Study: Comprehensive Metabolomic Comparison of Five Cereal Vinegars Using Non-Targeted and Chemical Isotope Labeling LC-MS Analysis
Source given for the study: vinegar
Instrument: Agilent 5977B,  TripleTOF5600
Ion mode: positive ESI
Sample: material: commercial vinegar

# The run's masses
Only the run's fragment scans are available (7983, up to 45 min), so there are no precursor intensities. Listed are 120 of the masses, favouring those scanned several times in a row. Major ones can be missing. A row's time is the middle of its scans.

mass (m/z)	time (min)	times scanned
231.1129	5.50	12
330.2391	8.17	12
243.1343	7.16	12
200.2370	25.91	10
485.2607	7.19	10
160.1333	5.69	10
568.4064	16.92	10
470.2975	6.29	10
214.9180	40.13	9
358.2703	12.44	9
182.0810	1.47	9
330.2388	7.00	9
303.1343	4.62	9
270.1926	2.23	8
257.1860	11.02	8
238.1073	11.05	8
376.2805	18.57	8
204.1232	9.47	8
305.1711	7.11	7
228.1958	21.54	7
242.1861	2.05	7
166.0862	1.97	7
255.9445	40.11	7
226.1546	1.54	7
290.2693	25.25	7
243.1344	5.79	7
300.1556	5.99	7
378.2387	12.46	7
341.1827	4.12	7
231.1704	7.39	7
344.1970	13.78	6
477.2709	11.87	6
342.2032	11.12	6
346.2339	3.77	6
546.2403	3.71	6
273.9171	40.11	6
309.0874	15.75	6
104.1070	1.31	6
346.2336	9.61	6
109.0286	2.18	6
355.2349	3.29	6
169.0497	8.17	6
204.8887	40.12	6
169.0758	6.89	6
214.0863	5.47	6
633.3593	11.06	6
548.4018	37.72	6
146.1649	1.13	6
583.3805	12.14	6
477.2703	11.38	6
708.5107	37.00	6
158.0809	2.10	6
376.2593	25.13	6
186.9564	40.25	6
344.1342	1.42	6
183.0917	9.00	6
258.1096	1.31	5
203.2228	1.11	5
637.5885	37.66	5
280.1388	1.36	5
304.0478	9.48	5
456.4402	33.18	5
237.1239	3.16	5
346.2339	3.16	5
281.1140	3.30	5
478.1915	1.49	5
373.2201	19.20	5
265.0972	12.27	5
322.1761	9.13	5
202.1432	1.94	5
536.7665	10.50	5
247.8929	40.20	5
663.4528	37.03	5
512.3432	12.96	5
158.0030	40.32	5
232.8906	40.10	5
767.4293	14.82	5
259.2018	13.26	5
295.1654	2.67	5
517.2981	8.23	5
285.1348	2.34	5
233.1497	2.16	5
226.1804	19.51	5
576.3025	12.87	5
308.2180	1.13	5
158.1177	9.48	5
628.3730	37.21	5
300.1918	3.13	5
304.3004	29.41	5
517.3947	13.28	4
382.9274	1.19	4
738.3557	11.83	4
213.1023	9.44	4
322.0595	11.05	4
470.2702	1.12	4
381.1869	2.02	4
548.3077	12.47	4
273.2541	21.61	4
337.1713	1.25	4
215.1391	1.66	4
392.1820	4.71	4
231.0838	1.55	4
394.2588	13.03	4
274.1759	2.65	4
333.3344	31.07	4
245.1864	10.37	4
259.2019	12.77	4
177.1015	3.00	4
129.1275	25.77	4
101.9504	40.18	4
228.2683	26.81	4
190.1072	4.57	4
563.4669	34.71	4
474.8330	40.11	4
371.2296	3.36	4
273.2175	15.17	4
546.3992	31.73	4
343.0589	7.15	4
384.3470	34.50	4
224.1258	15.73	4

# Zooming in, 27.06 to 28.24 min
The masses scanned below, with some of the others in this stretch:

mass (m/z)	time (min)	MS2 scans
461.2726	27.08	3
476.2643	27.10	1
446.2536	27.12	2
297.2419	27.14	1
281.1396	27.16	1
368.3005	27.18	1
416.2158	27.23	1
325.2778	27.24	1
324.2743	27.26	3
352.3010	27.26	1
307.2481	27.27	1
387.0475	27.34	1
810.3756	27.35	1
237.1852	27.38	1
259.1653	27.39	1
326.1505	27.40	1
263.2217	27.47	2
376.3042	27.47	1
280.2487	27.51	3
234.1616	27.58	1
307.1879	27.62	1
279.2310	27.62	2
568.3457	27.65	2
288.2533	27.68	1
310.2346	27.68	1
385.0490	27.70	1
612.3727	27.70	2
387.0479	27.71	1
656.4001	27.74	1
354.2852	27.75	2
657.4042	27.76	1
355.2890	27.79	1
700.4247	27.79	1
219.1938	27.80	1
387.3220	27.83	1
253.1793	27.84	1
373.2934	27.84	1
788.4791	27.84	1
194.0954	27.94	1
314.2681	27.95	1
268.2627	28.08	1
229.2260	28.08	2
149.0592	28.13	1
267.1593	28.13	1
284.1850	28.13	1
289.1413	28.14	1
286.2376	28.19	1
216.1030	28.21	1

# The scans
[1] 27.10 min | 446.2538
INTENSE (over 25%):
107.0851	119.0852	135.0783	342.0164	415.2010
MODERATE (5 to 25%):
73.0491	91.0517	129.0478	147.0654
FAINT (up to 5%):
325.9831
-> Composition C25H36NO6+; not identified further. A better scan would help confirm this.

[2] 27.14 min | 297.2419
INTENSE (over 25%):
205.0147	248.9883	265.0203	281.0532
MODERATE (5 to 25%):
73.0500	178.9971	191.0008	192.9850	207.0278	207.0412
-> Reads as siloxane background ion. Estimated probability 0.95.

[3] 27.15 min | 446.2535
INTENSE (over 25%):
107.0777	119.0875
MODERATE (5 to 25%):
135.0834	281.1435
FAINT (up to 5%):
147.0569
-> Composition C25H36NO6+; not identified further. A better scan would help confirm this. Much of the strong signal is not assigned to this ion.

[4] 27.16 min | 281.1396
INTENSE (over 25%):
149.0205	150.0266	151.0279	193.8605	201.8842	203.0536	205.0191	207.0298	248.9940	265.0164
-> Tentative composition C15H21O5+. This spectrum alone may not be enough to confirm it. Much of the strong signal is not assigned to this ion.

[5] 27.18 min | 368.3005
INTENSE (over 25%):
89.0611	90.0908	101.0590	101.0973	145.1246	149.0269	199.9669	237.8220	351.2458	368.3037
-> Tentative composition C18H42NO6+.

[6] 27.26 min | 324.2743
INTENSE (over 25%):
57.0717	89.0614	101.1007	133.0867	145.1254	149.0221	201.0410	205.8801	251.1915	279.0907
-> Unassigned.

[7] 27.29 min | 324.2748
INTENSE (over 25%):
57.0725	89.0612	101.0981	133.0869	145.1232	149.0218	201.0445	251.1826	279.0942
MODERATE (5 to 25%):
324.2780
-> No confident match or formula.

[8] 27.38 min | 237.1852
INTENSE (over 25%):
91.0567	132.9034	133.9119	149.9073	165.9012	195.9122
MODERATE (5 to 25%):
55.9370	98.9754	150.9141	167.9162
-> Tentative composition C15H25O2+. Much of the strong signal is not assigned to this ion.

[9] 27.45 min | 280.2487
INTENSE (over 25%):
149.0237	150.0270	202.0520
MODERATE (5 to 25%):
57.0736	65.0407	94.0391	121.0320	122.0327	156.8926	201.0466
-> Tentative composition C14H34NO4+. Much of the strong signal is not assigned to this ion.

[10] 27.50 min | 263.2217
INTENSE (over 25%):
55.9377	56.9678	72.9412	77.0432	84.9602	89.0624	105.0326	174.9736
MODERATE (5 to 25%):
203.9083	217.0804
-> No annotation.

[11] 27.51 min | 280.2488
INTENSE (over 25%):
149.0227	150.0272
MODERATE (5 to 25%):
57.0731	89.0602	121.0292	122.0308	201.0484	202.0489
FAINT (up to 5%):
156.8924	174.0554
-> Tentative composition C14H34NO4+. Much of the strong signal is not assigned to this ion.

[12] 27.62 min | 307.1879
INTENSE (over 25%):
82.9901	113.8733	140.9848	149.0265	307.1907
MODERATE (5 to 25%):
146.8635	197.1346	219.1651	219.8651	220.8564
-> Tentative composition C16H28NaO4+.

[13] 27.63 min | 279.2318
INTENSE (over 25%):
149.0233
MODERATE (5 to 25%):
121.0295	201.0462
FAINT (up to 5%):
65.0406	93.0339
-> Tentative composition C18H31O2+. May be an in-source fragment. Much of the strong signal is not assigned to this ion.

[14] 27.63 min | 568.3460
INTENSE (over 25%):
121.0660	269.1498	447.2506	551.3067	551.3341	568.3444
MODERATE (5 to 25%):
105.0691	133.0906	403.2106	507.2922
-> Tentative composition C30H50NO9+. This spectrum alone may not be enough to confirm it.

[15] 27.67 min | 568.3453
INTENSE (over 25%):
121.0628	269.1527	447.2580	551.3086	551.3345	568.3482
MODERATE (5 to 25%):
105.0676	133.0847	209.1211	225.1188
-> Tentative composition C30H50NO9+. This spectrum alone may not be enough to confirm it.

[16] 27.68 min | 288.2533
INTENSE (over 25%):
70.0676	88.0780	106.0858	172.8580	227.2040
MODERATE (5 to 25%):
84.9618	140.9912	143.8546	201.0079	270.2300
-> Likely Lauryl diethanolamide, CCCCCCCCCCCC(=O)N(CCO)CCO or a close isomer (C16H33NO3, [M+H]+). Much of the strong signal is not assigned to this ion.

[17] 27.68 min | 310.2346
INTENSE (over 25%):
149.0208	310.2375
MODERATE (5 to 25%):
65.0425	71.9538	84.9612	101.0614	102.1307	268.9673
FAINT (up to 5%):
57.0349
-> Elutes with scan 16, and the two masses fit one molecule, C16H33NO3, as [M+H]+ there and [M+Na]+ here. That would make the ion C16H33NNaO3+.

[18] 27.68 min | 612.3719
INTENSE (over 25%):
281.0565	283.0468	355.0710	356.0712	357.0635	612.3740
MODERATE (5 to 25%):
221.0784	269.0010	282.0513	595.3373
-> Tentative composition C32H54NO10+. This spectrum alone may not be enough to confirm it.

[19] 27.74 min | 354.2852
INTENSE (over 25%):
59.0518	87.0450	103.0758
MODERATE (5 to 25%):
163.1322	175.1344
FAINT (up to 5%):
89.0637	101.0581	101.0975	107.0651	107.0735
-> Likely formula C17H36O6 ([M+NH4]+, ion C17H40NO6+). Estimated probability 0.94. Likely class: Organooxygen compounds.
Peaks:
- m/z 87.0450 C4H7O2+
- m/z 103.0758 C5H11O2+
- m/z 163.1322 C8H19O3+
- m/z 175.1344 C9H19O3+
Chance of each structure for C17H36O6 [M+NH4]+:
- CCCCOCCOCCOCOCCOCCOCCCC: 42%
- other: 58%

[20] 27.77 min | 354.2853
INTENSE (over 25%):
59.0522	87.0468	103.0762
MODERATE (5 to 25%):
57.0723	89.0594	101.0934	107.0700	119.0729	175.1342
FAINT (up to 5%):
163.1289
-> Fragments with one fitting formula: 107.0700 C4H11O3+, 103.0762 C5H11O2+, 89.0594 C4H9O2+.

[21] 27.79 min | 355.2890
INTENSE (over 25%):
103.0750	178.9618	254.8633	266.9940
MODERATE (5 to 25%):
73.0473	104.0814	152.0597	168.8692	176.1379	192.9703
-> Fragments with one fitting formula: 104.0814 C3H10N3O+.

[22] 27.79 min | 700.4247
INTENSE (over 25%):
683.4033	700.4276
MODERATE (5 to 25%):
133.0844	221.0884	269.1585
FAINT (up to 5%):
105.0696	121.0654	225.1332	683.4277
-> Losses from the precursor: NH3 to 683.4033. Fragments with one fitting formula: 105.0696 C8H9+.

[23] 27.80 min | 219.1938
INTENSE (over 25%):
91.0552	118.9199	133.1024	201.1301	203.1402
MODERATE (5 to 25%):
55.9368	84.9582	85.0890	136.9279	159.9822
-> Not annotated.

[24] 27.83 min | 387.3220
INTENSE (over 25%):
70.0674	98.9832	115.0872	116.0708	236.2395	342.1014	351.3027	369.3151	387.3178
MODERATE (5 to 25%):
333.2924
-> Composition C21H43N2O4+; not identified further.

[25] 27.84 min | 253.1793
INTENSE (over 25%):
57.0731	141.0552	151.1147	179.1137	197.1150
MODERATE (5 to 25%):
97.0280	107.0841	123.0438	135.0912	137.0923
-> Composition C15H25O3+; not identified further. A better scan would help confirm this. Much of the strong signal is not assigned to this ion.

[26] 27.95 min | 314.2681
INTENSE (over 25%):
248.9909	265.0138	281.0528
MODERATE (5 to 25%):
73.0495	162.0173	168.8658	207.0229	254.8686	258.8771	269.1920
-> Tentative composition C18H36NO3+. Much of the strong signal is not assigned to this ion.

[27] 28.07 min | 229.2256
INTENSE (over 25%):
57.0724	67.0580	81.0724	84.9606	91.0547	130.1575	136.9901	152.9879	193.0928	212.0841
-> Not annotated.

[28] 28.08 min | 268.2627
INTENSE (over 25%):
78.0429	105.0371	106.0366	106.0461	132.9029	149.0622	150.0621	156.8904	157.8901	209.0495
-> No confident match or formula.

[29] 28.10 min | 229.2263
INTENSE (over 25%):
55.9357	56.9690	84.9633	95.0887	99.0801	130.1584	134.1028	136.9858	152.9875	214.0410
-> Fragments with one fitting formula: 130.1584 C8H20N+.

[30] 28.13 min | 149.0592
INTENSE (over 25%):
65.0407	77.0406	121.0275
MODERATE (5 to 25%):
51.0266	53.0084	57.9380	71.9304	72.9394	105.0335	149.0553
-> Tentative composition C9H9O2+. This spectrum alone may not be enough to confirm it. Much of the strong signal is not assigned to this ion.

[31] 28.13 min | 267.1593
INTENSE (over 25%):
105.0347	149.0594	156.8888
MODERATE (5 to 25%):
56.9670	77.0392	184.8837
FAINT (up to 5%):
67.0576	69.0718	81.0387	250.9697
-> [M+H]+ of C15H22O4, probably 2-(2-butoxyethoxy)ethyl benzoate, CCCCOCCOCCOC(=O)c1ccccc1. Estimated probability 0.72. Likely class: Benzene and substituted derivatives.
Peaks:
- m/z 77.0392 C6H5+ phenyl
- m/z 105.0347 C7H5O+ benzoyl
- m/z 149.0594 C9H9O2+ (*CCOC(=O)c1ccccc1)
Chance of each structure for C15H22O4 [M+H]+:
- 2-(2-butoxyethoxy)ethyl benzoate, CCCCOCCOCCOC(=O)c1ccccc1: 72%
- other: 28%

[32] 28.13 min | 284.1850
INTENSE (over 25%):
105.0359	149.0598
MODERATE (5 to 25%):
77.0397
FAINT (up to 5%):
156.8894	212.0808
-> Appears at about the same time as scan 31, and together they fit one molecule, C15H22O4, as [M+H]+ there and [M+NH4]+ here. So this ion is probably C15H26NO4+.
Peaks:
- m/z 77.0397 C6H5+
- m/z 149.0598 C9H9O2+

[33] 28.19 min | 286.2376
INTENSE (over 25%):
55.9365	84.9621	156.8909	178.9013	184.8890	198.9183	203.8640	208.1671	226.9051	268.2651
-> Tentative composition C16H32NO3+. Much of the strong signal is not assigned to this ion.

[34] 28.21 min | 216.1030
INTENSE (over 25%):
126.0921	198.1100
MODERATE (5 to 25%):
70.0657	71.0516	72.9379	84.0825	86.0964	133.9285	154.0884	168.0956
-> Fragments with one fitting formula: 70.0657 C4H8N+. Commonly read as 70.0657 (proline immonium), though other structures fit.

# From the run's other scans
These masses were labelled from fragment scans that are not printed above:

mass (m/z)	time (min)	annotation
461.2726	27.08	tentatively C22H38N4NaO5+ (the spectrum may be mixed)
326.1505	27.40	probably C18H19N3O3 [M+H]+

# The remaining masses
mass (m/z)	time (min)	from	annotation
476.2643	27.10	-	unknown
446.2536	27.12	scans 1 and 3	probably C25H36NO6+
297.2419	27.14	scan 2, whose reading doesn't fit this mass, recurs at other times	unknown (perhaps background, or a peak's tail)
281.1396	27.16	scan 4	tentatively C15H21O5+ (the spectrum may be mixed)
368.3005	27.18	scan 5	tentatively C18H42NO6+
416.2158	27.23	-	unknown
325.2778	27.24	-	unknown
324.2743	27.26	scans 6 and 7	unknown
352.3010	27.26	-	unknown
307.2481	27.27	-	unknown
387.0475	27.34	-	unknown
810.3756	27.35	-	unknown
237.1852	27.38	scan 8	tentatively C15H25O2+ (the spectrum may be mixed)
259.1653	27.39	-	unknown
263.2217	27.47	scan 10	unknown
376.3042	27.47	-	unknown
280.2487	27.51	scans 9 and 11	tentatively C14H34NO4+ (the spectrum may be mixed)
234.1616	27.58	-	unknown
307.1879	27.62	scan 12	tentatively C16H28NaO4+
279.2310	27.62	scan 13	tentatively C18H31O2+ (the spectrum may be mixed)
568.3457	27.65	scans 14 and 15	tentatively C30H50NO9+
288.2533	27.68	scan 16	likely Lauryl diethanolamide or an isomer, C16H33NO3 [M+H]+ (the spectrum may be mixed), usually a lab contaminant
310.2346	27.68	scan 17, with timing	probably [M+Na]+ of the molecule that gives 288.2533 (likely Lauryl diethanolamide or an isomer), usually a lab contaminant
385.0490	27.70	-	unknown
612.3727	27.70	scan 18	tentatively C32H54NO10+
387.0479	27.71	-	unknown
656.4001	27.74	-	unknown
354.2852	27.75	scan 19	probably C17H36O6 [M+NH4]+
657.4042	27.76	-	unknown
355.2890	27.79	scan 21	unknown
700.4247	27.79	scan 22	unknown
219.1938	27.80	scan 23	unknown
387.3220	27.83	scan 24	probably C21H43N2O4+
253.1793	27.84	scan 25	probably C15H25O3+ (the spectrum may be mixed)
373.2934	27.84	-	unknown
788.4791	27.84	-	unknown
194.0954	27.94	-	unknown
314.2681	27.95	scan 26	tentatively C18H36NO3+ (the spectrum may be mixed)
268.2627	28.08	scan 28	unknown
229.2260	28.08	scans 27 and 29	unknown
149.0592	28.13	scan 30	tentatively C9H9O2+ (the spectrum may be mixed)
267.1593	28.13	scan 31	likely 2-(2-butoxyethoxy)ethyl benzoate, C15H22O4 [M+H]+, usually a lab contaminant
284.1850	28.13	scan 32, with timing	probably [M+NH4]+ of the molecule that gives 267.1593 (likely 2-(2-butoxyethoxy)ethyl benzoate), usually a lab contaminant
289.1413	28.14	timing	probably [M+Na]+ of the molecule that gives 267.1593 (likely 2-(2-butoxyethoxy)ethyl benzoate), usually a lab contaminant
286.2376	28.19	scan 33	tentatively C16H32NO3+ (the spectrum may be mixed)
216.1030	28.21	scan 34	unknown

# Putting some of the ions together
- At 27.68 min, 2 masses probably come from one molecule, likely Lauryl diethanolamide or an isomer (C16H33NO3), usually a lab contaminant: 288.2533 [M+H]+ and 310.2346 [M+Na]+.
- At 28.13 min, 3 masses probably come from one molecule, likely 2-(2-butoxyethoxy)ethyl benzoate (C15H22O4), usually a lab contaminant: 267.1593 [M+H]+, 289.1413 [M+Na]+ and 284.1850 [M+NH4]+.